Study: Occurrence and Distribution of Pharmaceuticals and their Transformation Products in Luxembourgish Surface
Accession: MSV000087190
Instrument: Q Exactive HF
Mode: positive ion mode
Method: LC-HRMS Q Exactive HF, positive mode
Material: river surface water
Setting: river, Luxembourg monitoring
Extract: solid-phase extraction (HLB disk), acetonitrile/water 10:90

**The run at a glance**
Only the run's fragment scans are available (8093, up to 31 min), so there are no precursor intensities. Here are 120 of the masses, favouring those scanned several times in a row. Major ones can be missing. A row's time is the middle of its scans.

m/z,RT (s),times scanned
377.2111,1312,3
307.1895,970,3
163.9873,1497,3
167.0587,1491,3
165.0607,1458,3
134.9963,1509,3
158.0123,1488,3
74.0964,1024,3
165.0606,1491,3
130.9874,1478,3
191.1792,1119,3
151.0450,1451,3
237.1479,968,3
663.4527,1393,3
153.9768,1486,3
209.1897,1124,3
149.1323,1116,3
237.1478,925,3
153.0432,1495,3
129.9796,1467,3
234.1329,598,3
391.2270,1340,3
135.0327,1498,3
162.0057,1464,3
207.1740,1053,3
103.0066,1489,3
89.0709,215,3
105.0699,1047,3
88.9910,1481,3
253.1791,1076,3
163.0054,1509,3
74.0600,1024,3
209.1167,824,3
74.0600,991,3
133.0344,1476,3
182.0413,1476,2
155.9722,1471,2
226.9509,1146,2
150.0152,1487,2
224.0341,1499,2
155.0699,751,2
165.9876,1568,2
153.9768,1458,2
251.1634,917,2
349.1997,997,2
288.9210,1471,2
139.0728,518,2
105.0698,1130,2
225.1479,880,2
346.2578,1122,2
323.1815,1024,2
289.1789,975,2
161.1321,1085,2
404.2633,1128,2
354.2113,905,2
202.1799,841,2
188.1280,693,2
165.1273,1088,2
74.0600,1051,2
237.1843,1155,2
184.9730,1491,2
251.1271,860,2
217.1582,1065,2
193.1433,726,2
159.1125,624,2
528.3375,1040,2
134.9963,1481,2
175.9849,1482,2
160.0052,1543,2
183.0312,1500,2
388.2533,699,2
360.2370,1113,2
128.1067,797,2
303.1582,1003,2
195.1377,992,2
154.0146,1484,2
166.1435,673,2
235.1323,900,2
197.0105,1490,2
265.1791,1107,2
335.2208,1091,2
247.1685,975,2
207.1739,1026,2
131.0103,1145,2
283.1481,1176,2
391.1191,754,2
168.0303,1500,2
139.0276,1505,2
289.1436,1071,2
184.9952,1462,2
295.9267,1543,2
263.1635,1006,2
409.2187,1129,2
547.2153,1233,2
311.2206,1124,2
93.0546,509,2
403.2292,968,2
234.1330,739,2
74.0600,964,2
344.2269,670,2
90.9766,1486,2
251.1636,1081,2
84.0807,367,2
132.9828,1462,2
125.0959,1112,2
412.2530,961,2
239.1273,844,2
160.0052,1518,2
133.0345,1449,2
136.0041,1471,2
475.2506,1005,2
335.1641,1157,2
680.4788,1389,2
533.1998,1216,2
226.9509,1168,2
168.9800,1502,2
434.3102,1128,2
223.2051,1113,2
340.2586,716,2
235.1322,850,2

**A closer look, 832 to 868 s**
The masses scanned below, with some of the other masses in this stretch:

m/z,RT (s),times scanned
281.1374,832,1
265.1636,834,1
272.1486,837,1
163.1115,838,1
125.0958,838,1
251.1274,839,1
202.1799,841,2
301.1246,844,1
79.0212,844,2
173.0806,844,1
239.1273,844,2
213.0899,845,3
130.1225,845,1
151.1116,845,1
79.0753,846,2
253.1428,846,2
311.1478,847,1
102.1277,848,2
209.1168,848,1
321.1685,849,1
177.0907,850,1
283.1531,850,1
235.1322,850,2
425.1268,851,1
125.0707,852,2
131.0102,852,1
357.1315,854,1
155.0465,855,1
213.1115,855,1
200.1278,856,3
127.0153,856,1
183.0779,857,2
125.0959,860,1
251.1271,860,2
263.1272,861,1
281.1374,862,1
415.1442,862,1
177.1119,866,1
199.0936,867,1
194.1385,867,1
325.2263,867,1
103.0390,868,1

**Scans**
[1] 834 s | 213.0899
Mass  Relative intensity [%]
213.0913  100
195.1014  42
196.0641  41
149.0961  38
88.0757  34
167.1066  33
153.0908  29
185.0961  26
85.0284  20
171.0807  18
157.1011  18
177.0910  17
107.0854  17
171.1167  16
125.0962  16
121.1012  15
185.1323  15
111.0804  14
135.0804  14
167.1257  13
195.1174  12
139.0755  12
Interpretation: Ion formula probably C14H13O2+. This spectrum alone may not be enough to confirm it.

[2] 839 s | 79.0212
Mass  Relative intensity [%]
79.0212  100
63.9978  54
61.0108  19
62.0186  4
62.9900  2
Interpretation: Best structure, with high confidence: Dimethyl sulfoxide, C[S+](C)[O-] (C2H6OS, [M+H]+). Estimated probability 0.90.
Candidates for C2H6OS [M+H]+, with the chance of each: Dimethyl sulfoxide, C[S+](C)[O-], p=0.90; other, p=0.10
Assigned peaks: 79.0212 C2H7OS+ precursor; 61.0108 C2H5S+ (loss of H2O)

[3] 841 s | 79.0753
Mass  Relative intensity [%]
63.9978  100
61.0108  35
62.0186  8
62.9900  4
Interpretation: Ion formula probably C3H11O2+. This ion alone may not settle the call.

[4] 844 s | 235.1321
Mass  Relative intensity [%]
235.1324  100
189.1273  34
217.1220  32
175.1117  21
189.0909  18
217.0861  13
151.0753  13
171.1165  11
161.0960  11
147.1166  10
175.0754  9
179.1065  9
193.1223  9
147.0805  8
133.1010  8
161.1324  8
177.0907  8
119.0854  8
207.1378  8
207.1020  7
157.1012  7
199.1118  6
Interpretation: Level 3: related to the [M+H]+ ion of Terrecyclic Acid, C=C1C(=O)CC2C3CCC(C(=O)O)C12CC3(C)C, with -CH2 (-14.0157 Da). So [M+H]+ of C14H18O3. The scaffold is a hypothesis.
Assigned peaks: 235.1324 C14H19O3+ precursor; 217.1220 C14H17O2+ (loss of H2O); 207.1378 C13H19O2+ (loss of CO); 199.1118 C14H15O+ (loss of 2 H2O); 193.1223 C12H17O2+ (loss of C2H2O); 189.1273 C13H17O+ (loss of CH2O2); 177.0907 C11H13O2+ (loss of C3H6O); 175.1117 C12H15O+ (loss of C2H4O2); 175.0754 C11H11O2+ (loss of C3H8O); 171.1165 C13H15+ (loss of CH2O2 + H2O); 161.1324 C12H17+ (loss of C2H2O3); 161.0960 C11H13O+ (loss of C3H6O2); 157.1012 C12H13+ (loss of C2H6O3); 151.0753 C9H11O2+ (loss of C5H8O); 147.1166 C11H15+ (loss of C3H4O3); 147.0805 C10H11O+ (loss of C4H8O2); 133.1010 C10H13+; 119.0854 C9H11+

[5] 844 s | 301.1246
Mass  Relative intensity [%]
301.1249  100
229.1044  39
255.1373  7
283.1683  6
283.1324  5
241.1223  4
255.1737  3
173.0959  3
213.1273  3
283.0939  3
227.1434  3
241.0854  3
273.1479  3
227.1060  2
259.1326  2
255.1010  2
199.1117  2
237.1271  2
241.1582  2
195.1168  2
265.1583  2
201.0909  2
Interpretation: Tentative formulas, best first: C18H21O2S+, score 0.14.

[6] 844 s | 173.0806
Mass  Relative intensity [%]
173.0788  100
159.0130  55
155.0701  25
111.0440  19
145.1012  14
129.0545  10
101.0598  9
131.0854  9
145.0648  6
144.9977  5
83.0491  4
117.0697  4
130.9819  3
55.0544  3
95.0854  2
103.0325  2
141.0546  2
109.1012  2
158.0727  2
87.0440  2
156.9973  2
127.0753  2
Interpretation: Ion formula C8H13O4+; adduct and structure open. Possibly formed in the source.

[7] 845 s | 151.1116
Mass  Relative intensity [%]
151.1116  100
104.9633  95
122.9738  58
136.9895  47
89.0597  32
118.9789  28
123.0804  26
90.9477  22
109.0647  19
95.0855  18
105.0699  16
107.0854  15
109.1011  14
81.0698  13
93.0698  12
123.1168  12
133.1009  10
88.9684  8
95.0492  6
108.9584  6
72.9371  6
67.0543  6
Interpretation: Ion formula probably C10H15O+.

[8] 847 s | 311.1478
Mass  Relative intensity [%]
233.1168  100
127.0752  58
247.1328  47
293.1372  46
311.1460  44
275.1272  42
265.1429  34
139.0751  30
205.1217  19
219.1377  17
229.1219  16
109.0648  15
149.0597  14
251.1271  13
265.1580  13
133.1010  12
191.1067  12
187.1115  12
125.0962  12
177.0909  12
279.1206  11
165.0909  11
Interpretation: Likely formula C16H22O6 ([M+H]+, ion C16H23O6+). Estimated probability 0.89.
Assigned peaks: 311.1460 C16H23O6+ precursor; 293.1372 C16H21O5+ (loss of H2O); 275.1272 C16H19O4+ (loss of 2 H2O); 265.1429 C15H21O4+ (loss of CH2O2); 251.1271 C14H19O4+ (loss of C2H4O2); 247.1328 C15H19O3+ (loss of CH2O2 + H2O); 233.1168 C14H17O3+ (loss of C2H6O3); 229.1219 C15H17O2+; 219.1377 C14H19O2+ (loss of C2H4O4); 205.1217 C13H17O2+; 191.1067 C12H15O2+; 187.1115 C13H15O+; 177.0909 C11H13O2+; 165.0909 C10H13O2+; 149.0597 C9H9O2+; 139.0751 C8H11O2+; 133.1010 C10H13+; 127.0752 C7H11O2+; 125.0962 C8H13O+; 109.0648 C7H9O+

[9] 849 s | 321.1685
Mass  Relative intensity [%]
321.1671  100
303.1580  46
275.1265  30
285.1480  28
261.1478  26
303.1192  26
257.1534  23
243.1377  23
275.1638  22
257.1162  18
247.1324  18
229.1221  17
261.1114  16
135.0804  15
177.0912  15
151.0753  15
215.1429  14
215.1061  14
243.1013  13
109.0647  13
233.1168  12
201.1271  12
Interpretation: Losses from the precursor: H2O to 303.1580, 2 H2O to 285.1480, C2H6O to 275.1265, C2H4O2 to 261.1478. Low-mass fragments fit 135.0804 C9H11O+, 109.0647 C7H9O+.

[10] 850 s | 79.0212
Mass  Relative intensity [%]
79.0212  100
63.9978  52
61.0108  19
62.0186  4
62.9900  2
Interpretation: Best structure, with high confidence: Dimethyl sulfoxide, C[S+](C)[O-] (C2H6OS, [M+H]+). Estimated probability 0.90.
Candidates for C2H6OS [M+H]+, with the chance of each: Dimethyl sulfoxide, C[S+](C)[O-], p=0.90; other, p=0.10
Assigned peaks: 79.0212 C2H7OS+ precursor; 61.0108 C2H5S+ (loss of H2O)

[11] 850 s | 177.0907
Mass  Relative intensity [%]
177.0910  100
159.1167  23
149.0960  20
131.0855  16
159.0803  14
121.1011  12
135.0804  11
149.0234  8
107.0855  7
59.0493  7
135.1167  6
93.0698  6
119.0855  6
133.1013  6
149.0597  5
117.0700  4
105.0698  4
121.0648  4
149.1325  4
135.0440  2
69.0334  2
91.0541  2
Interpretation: Ion formula C11H13O2+; adduct and structure open. Estimated probability 1.00.
Assigned peaks: 177.0910 C11H13O2+ precursor; 159.0803 C11H11O+ (loss of H2O); 149.0960 C10H13O+ (loss of CO); 149.0597 C9H9O2+ (loss of C2H4); 135.0804 C9H11O+ (loss of C2H2O); 135.0440 C8H7O2+ (loss of C3H6); 133.1013 C10H13+ (loss of CO2); 131.0855 C10H11+ (loss of CH2O2); 121.1011 C9H13+ (loss of C2O2); 121.0648 C8H9O+ (loss of C3H4O); 119.0855 C9H11+ (loss of C2H2O2); 117.0700 C9H9+ (loss of C2H4O2); 107.0855 C8H11+ (loss of C3H2O2); 105.0698 C8H9+ (loss of C3H4O2); 93.0698 C7H9+ (loss of C4H4O2); 91.0541 C7H7+ (loss of C4H6O2); 69.0334 C4H5O+; 59.0493 C3H7O+

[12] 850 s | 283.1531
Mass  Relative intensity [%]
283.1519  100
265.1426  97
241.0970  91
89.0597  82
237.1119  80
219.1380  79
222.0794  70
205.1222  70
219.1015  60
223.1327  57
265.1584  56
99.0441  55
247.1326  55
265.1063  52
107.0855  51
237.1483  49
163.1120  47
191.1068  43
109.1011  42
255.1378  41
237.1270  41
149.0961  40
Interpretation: Likely formula C15H22O5 ([M+H]+, ion C15H23O5+). Estimated probability 1.00.
Candidates for C15H22O5 [M+H]+, with the chance of each: artemisinin, CC1CCC2C(C)C(=O)OC3OC4(C)CCC1C32OO4, p=0.46; 3,4-dimethyl-5-carboxyethyl-2-furanhexanoic acid, Cc1c(CCCCCC(=O)O)oc(CCC(=O)O)c1C, p=0.06; other, p=0.48
Assigned peaks: 283.1519 C15H23O5+ precursor; 265.1426 C15H21O4+ (loss of H2O); 247.1326 C15H19O3+ (loss of 2 H2O); 237.1483 C14H21O3+ (loss of CH2O2); 237.1119 C13H17O4+ (loss of C2H6O); 223.1327 C13H19O3+ (loss of C2H4O2); 219.1380 C14H19O2+ (loss of CH2O2 + H2O); 219.1015 C13H15O3+; 205.1222 C13H17O2+ (loss of C2H6O3); 191.1068 C12H15O2+ (loss of C3H8O3); 163.1120 C11H15O+; 149.0961 C10H13O+; 109.1011 C8H13+; 107.0855 C8H11+; 99.0441 C5H7O2+; 89.0597 C4H9O2+

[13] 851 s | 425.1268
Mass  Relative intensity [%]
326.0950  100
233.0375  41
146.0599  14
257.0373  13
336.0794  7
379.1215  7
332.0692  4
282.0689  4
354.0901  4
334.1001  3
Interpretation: Ion formula probably C21H21N4O4S+. Estimated probability 0.51.
Assigned peaks: 379.1215 C20H19N4O2S+ (loss of CH2O2); 336.0794 C18H14N3O2S+ (loss of C3H7NO2); 332.0692 C15H14N3O4S+ (loss of C6H7N); 326.0950 C17H16N3O2S+ (loss of C4H5NO2); 282.0689 C15H12N3OS+; 257.0373 C13H9N2O2S+; 146.0599 C9H8NO+

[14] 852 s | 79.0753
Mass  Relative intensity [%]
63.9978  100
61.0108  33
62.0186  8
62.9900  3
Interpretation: Ion formula probably C3H11O2+. This ion alone may not settle the call.

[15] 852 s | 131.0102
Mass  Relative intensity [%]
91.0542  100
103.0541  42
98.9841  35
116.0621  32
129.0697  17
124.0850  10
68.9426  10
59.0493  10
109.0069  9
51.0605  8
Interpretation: Losses from the precursor: CH4O to 98.9841.

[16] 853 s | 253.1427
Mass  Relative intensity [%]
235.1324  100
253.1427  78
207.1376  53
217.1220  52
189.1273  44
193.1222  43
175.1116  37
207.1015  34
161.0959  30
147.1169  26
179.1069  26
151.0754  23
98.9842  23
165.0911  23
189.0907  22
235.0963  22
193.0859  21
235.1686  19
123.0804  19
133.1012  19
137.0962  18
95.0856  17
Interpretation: Likely formula C14H20O4 ([M+H]+, ion C14H21O4+). Estimated probability 0.84.
Assigned peaks: 253.1427 C14H21O4+ precursor; 235.1324 C14H19O3+ (loss of H2O); 217.1220 C14H17O2+ (loss of 2 H2O); 207.1376 C13H19O2+ (loss of CH2O2); 207.1015 C12H15O3+ (loss of C2H6O); 193.1222 C12H17O2+ (loss of C2H4O2); 193.0859 C11H13O3+ (loss of C3H8O); 189.1273 C13H17O+ (loss of CH2O2 + H2O); 189.0907 C12H13O2+; 179.1069 C11H15O2+ (loss of C3H6O2); 175.1116 C12H15O+ (loss of C2H6O3); 165.0911 C10H13O2+ (loss of C4H8O2); 161.0959 C11H13O+ (loss of C3H8O3); 151.0754 C9H11O2+; 147.1169 C11H15+; 137.0962 C9H13O+; 133.1012 C10H13+; 123.0804 C8H11O+; 95.0856 C7H11+

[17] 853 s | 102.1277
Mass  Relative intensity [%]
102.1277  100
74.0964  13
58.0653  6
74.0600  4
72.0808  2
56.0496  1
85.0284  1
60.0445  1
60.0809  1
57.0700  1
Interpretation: [M+H]+ of C6H15N, probably Triethylamine, CCN(CC)CC. Estimated probability 0.76. Likely class: Organonitrogen compounds.
Candidates for C6H15N [M+H]+, with the chance of each: Triethylamine, CCN(CC)CC, p=0.76; other, p=0.24
Assigned peaks: 102.1277 C6H16N+ precursor; 74.0964 C4H12N+ (loss of C2H4); 72.0808 C4H10N+ (loss of C2H6); 60.0809 C3H10N+ (loss of C3H6); 58.0653 C3H8N+ (loss of C3H8); 57.0700 C4H9+ (loss of C2H7N)

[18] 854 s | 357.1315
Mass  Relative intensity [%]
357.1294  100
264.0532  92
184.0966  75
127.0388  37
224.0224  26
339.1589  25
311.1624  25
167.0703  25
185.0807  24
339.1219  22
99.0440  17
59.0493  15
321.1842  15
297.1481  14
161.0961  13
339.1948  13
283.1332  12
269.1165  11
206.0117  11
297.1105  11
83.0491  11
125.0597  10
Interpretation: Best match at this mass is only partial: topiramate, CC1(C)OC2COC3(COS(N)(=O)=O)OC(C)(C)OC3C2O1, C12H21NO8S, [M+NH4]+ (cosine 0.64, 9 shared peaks). Tentative formulas, best first: C12H25N2O8S+, score 0.34. Losses from the precursor: H2O to 339.1219, C2H4O2 to 297.1105. Low-mass fragments fit 127.0388 C6H7O3+, 125.0597 C7H9O2+, 99.0440 C5H7O2+, 83.0491 C5H7O+, 59.0493 C3H7O+.

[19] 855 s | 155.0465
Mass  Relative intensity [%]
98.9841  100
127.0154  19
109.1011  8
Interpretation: Ion formula probably C4H12O4P+. Possibly formed in the source. Estimated probability 0.80.
Assigned peaks: 127.0154 C2H8O4P+ (loss of C2H4); 98.9841 H4O4P+ (loss of C4H8)

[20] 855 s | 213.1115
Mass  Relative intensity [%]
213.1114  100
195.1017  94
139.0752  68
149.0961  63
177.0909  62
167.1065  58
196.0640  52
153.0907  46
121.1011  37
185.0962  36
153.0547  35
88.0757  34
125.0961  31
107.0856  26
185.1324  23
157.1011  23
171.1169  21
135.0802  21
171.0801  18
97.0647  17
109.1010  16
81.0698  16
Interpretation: Ion formula C11H17O4+; adduct and structure open. Estimated probability 0.96.
Assigned peaks: 213.1114 C11H17O4+ precursor; 195.1017 C11H15O3+ (loss of H2O); 177.0909 C11H13O2+ (loss of 2 H2O); 167.1065 C10H15O2+ (loss of CH2O2); 153.0907 C9H13O2+ (loss of C2H4O2); 153.0547 C8H9O3+ (loss of C3H8O); 149.0961 C10H13O+ (loss of CH2O2 + H2O); 139.0752 C8H11O2+ (loss of C3H6O2); 135.0802 C9H11O+ (loss of C2H6O3); 125.0961 C8H13O+ (loss of C3H4O3); 121.1011 C9H13+ (loss of C2H4O4); 109.1010 C8H13+; 107.0856 C8H11+; 97.0647 C6H9O+; 81.0698 C6H9+

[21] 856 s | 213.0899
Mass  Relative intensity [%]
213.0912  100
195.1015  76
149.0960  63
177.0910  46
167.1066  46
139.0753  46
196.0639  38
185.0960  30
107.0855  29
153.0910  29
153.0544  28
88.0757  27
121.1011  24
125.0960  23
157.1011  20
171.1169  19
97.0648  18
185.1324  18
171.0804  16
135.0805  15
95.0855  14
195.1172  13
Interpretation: Losses from the precursor: NH3 to 196.0639, CO to 185.0960, C2H2O to 171.0804. Low-mass fragments fit 157.1011 C12H13+, 149.0960 C10H13O+, 135.0805 C9H11O+, 125.0960 C8H13O+, 121.1011 C9H13+, 107.0855 C8H11+, 97.0648 C6H9O+, 95.0855 C7H11+, 88.0757 C4H10NO+.

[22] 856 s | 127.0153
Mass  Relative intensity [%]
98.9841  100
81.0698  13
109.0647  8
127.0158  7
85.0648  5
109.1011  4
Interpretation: [M+H]+ of C2H7O4P, probably Ethyl dihydrogen phosphate, CCOP(=O)(O)O. Estimated probability 0.73.
Candidates for C2H7O4P [M+H]+, with the chance of each: Ethyl dihydrogen phosphate, CCOP(=O)(O)O, p=0.73; other, p=0.27
Assigned peaks: 127.0158 C2H8O4P+ precursor; 98.9841 H4O4P+ (loss of C2H4)

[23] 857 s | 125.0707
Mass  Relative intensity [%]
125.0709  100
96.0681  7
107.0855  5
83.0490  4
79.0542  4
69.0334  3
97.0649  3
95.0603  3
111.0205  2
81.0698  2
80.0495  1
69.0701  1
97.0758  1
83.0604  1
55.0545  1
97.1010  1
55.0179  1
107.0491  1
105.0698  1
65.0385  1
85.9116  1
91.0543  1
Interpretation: Likely formula C6H8N2O ([M+H]+, ion C6H9N2O+). Estimated probability 0.84.
Candidates for C6H8N2O [M+H]+, with the chance of each: Cn1cnc(CC=O)c1, p=0.23; 2-(3-methylimidazol-4-yl)acetaldehyde, Cn1cncc1CC=O, p=0.07; other, p=0.70
Assigned peaks: 125.0709 C6H9N2O+ precursor; 97.0758 C5H9N2+ (loss of CO); 95.0603 C5H7N2+ (loss of CH2O); 83.0604 C4H7N2+ (loss of C2H2O); 83.0490 C5H7O+ (loss of CH2N2); 80.0495 C5H6N+ (loss of CH3NO); 69.0701 C5H9+ (loss of CN2O); 69.0334 C4H5O+ (loss of C2H4N2); 65.0385 C5H5+ (loss of CH4N2O); 55.0545 C4H7+ (loss of C2H2N2O); 55.0179 C3H3O+ (loss of C3H6N2)

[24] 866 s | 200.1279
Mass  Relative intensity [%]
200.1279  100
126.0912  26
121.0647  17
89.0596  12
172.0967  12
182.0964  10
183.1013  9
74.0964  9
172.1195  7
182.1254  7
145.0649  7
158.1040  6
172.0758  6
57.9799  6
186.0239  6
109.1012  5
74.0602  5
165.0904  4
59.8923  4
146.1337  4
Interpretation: Ion formula C10H18NO3+; adduct and structure open. Estimated probability 0.99.
Candidates for C10H14O3 [M+NH4]+, with the chance of each: Mephenesin, Cc1ccccc1OCC(O)CO, p=0.12; 2-(2-phenoxyethoxy)ethanol, OCCOCCOc1ccccc1, p=0.11; other, p=0.77
Assigned peaks: 200.1279 C10H18NO3+ precursor; 183.1013 C10H15O3+ (loss of NH3); 172.0967 C8H14NO3+ (loss of C2H4); 165.0904 C10H13O2+ (loss of H2O + NH3); 126.0912 C7H12NO+ (loss of C3H6O2); 121.0647 C8H9O+; 109.1012 C8H13+ (loss of C2H5NO3); 89.0596 C4H9O2+; 74.0964 C4H12N+; 74.0602 C3H8NO+

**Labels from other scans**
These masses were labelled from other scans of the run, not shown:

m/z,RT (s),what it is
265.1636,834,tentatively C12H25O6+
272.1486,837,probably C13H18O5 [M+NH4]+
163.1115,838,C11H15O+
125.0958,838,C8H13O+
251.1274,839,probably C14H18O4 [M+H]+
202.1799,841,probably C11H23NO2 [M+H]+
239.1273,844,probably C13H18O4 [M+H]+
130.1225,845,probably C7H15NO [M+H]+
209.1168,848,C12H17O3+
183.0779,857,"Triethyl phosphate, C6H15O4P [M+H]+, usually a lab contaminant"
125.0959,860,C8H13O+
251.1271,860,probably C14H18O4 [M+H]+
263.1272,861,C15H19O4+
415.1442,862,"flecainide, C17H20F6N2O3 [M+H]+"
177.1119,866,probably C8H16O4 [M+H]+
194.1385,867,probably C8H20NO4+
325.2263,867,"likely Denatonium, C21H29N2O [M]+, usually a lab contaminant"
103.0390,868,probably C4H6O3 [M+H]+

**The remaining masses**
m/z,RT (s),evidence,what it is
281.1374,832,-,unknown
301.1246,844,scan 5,unknown
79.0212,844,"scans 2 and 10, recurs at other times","Dimethyl sulfoxide, C2H6OS [M+H]+, usually a lab contaminant (perhaps background, or a peak's tail)"
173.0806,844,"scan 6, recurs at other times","probably C8H13O4+ (perhaps background, or a peak's tail)"
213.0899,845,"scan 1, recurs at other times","tentatively C14H13O2+ (perhaps background, or a peak's tail)"
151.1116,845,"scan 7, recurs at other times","tentatively C10H15O+ (perhaps background, or a peak's tail)"
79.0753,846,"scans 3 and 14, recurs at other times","tentatively C3H11O2+ (perhaps background, or a peak's tail)"
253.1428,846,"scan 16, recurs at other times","probably C14H20O4 [M+H]+ (perhaps background, or a peak's tail)"
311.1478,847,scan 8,probably C16H22O6 [M+H]+
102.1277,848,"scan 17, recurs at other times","likely Triethylamine, C6H15N [M+H]+, usually a lab contaminant (perhaps background, or a peak's tail)"
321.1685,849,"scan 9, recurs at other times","unknown (perhaps background, or a peak's tail)"
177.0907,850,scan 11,C11H13O2+
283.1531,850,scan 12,probably C15H22O5 [M+H]+
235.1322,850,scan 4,probably C14H18O3 [M+H]+
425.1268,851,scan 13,tentatively C21H21N4O4S+
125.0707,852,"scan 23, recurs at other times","probably C6H8N2O [M+H]+ (perhaps background, or a peak's tail)"
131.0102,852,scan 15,unknown
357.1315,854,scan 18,unknown
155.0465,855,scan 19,tentatively C4H12O4P+
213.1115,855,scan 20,C11H17O4+
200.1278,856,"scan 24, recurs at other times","C10H18NO3+ (perhaps background, or a peak's tail)"
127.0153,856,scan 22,"likely Ethyl dihydrogen phosphate, C2H7O4P [M+H]+"
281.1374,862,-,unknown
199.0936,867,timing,probably [M+Na]+ of the molecule that gives 177.1119 (C8H16O4)

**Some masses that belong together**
- At 866 s, 2 masses probably come from one molecule, C8H16O4: 177.1119 [M+H]+ and 199.0936 [M+Na]+.